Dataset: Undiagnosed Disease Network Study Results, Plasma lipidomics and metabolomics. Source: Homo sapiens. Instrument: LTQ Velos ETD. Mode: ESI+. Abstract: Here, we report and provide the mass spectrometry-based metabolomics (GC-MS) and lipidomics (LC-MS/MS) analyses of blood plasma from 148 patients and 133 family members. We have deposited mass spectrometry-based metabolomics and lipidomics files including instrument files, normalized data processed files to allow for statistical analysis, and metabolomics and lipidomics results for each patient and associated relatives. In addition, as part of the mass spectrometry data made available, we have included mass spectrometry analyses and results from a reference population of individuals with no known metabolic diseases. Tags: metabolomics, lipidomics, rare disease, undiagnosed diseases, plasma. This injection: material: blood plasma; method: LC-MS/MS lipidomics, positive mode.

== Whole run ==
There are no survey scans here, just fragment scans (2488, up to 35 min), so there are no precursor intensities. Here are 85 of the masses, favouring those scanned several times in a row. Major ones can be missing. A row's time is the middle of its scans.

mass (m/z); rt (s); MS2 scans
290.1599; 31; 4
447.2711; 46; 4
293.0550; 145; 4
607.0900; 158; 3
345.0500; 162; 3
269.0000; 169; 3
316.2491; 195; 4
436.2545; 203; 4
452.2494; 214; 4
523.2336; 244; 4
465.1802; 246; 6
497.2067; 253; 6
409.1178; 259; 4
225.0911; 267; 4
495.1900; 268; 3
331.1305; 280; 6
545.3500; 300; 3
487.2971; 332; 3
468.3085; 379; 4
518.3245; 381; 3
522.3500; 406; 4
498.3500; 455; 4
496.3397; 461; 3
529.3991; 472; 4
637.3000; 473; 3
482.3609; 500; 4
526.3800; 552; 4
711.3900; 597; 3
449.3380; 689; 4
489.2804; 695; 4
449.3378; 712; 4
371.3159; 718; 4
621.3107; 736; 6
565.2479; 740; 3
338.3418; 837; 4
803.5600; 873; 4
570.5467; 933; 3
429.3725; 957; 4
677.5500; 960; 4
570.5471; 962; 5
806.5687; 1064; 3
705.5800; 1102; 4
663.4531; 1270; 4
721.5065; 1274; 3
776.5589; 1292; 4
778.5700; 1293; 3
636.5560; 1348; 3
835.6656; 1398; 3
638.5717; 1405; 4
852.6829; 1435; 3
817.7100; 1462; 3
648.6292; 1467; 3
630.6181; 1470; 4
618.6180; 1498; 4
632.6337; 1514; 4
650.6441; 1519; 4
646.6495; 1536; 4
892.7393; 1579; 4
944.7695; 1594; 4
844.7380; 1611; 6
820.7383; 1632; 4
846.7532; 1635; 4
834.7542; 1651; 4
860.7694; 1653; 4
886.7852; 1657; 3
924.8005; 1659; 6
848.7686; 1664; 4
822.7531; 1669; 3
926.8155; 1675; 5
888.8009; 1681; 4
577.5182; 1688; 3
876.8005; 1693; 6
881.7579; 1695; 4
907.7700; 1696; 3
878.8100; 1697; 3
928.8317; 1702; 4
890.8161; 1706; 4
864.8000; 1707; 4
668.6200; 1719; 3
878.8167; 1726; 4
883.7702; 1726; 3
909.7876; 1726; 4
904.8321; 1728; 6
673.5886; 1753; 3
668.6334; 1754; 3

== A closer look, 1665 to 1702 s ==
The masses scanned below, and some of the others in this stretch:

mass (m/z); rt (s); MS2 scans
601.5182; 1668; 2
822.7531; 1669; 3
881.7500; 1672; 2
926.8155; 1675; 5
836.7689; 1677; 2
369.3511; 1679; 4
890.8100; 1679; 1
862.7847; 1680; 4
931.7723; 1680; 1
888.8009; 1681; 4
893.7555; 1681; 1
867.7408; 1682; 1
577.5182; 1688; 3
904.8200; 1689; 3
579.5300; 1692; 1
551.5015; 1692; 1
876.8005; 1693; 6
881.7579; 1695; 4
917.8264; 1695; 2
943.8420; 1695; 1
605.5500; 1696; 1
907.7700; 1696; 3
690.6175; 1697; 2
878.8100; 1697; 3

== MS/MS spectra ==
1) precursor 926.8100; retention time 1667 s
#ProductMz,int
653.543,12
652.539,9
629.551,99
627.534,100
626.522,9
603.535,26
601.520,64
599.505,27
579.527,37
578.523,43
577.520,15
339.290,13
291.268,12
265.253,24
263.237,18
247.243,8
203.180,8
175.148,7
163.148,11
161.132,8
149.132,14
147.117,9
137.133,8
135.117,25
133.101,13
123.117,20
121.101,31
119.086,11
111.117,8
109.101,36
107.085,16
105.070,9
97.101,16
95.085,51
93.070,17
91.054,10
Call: Ion formula probably C59H106NO6+.

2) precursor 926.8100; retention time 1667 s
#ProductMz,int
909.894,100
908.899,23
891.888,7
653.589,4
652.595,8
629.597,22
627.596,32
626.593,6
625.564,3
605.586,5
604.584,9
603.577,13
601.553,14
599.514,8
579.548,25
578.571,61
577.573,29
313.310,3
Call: Ion formula probably C59H106NO6+. The selected precursor is its M+2 isotope peak.

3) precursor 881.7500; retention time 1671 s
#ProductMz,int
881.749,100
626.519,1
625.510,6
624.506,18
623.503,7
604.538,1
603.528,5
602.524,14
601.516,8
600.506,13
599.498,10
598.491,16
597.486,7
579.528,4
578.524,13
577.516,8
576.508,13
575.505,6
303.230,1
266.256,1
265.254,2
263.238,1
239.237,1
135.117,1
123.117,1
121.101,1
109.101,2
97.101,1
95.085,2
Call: By mass alone: 123.117 C9H15+, 121.101 C9H13+, 109.101 C8H13+, 95.085 C7H11+.

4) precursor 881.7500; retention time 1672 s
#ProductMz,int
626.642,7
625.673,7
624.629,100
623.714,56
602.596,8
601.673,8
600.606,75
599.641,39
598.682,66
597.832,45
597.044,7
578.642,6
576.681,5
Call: Ion formula probably C55H100NaO6+. The selected precursor is its M+2 isotope peak.

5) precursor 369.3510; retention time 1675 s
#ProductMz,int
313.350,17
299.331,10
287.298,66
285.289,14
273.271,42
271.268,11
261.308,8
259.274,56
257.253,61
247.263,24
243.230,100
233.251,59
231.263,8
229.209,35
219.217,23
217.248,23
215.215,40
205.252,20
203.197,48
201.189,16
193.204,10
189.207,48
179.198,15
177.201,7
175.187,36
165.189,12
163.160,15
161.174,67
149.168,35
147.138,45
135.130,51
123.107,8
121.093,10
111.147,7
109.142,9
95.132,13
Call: Ion formula probably C27H45+. A better scan would help confirm this. Much of the strong signal is not assigned to this ion.

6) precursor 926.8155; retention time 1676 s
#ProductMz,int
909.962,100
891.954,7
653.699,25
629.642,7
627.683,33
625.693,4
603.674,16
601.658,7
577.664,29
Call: Ion formula probably C59H108NO6+. A better scan would help confirm this.

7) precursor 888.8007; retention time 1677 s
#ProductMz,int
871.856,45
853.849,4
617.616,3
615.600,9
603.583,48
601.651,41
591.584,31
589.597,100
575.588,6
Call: The ion is C56H106NO6+. A better scan would help confirm this.

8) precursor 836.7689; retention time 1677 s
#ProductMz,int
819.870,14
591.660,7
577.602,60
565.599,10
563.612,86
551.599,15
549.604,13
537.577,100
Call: Ion formula probably C52H102NO6+. A better scan would help confirm this.

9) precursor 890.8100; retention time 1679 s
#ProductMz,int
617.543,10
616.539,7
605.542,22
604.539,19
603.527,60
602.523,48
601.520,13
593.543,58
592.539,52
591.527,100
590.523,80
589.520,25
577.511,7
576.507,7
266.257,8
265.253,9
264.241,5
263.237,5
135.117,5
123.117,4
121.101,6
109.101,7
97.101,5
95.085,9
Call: The ion is C56H106NO6+. The selected precursor is its M+2 isotope peak.

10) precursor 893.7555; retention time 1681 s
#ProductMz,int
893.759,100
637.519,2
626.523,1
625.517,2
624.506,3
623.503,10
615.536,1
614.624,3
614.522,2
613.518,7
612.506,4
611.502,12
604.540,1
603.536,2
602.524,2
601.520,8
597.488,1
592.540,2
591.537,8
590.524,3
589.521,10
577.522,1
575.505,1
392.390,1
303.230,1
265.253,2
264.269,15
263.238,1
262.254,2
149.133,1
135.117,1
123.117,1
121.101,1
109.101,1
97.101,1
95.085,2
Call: The ion is C56H102NaO6+. (p = 0.96). Class: Glycerolipids.
Peak formulas, by exact mass: 95.085 = C7H11+; 97.101 = C7H13+; 109.101 = C8H13+; 121.101 = C9H13+; 123.117 = C9H15+; 135.117 = C10H15+; 263.238 = C18H31O+; 265.253 = C18H33O+; 303.230 = C18H32NaO2+; 575.505 = C37H67O4+; 577.522 = C37H69O4+; 589.521 = C38H69O4+; 591.537 = C38H71O4+; 601.520 = C39H69O4+; 603.536 = C39H71O4+; 615.536 = C40H71O4+; 623.503 = C39H68NaO4+; 637.519 = C40H70NaO4+; 893.759 = C56H102NaO6+ (precursor)

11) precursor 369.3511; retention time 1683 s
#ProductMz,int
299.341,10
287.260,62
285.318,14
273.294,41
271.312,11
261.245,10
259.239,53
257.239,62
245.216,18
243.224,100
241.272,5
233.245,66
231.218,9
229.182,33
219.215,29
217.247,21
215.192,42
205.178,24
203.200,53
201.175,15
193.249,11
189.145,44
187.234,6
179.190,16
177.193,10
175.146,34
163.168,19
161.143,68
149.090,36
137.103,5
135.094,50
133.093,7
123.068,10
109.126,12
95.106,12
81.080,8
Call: Ion formula probably C27H45+. A better scan would help confirm this. Much of the strong signal is not assigned to this ion.

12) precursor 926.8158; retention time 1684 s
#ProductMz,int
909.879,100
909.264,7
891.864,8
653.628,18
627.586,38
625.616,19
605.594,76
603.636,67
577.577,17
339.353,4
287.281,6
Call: Ion formula probably C59H108NO6+.

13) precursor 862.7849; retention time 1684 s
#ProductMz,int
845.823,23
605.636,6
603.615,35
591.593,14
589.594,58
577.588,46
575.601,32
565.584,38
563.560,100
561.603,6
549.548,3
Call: The ion is C54H104NO6+. A better scan would help confirm this.

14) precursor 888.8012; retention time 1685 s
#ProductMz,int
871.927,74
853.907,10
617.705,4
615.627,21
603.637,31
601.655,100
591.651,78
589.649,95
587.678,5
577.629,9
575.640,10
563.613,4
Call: Ion formula probably C56H106NO6+.

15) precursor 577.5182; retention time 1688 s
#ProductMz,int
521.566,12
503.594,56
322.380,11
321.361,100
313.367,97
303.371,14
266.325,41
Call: The ion is C37H69O4+. A better scan would help confirm this.

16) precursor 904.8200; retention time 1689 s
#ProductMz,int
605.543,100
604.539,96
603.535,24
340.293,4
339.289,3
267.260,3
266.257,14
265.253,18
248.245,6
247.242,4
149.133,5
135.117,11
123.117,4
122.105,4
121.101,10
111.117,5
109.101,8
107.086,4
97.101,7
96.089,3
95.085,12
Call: Ion formula probably C57H108NO6+. The selected precursor is its M+2 isotope peak.

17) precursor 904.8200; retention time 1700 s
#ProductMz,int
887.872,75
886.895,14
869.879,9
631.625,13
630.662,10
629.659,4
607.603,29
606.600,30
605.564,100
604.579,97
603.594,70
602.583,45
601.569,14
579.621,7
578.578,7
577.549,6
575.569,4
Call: Ion formula probably C57H108NO6+. The selected precursor is its M+2 isotope peak.

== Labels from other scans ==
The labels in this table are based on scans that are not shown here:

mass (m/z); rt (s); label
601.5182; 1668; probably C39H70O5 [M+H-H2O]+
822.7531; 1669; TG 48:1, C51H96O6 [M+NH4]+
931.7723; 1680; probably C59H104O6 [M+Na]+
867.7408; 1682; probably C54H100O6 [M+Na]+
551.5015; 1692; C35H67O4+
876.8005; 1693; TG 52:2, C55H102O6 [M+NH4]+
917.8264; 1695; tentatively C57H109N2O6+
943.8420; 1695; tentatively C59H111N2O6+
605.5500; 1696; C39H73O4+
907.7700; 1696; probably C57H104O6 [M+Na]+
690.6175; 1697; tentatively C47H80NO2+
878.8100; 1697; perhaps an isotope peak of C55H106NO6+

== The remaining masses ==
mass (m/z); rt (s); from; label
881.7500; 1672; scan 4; perhaps an isotope peak of C55H100NaO6+
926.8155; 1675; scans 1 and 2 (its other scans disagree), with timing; probably [M+NH4]+ of the molecule that gives 931.7723 (C59H104O6)
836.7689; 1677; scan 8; tentatively C52H102NO6+
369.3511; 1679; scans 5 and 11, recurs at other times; tentatively C27H45+ (the spectrum may be mixed) (perhaps background, or a peak's tail)
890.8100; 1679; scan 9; perhaps an isotope peak of C56H106NO6+
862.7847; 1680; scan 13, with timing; probably [M+NH4]+ of the molecule that gives 867.7408 (C54H100O6)
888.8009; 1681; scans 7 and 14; probably C56H106NO6+
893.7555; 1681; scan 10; C56H102NaO6+
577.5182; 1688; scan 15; probably C37H69O4+
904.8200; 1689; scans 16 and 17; perhaps an isotope peak of C57H108NO6+
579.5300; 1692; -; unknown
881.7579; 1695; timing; probably [M+Na]+ of the molecule that gives 876.8005 (TG 52:2)

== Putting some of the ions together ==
- At 1680 s, 2 masses probably come from one molecule, C59H104O6: 931.7723 [M+Na]+ and 926.8155 [M+NH4]+.
- At 1682 s, 2 masses probably come from one molecule, C54H100O6: 867.7408 [M+Na]+ and 862.7847 [M+NH4]+.
- At 1693 s, 2 masses probably come from one molecule, TG 52:2 (C55H102O6): 876.8005 [M+NH4]+ and 881.7579 [M+Na]+.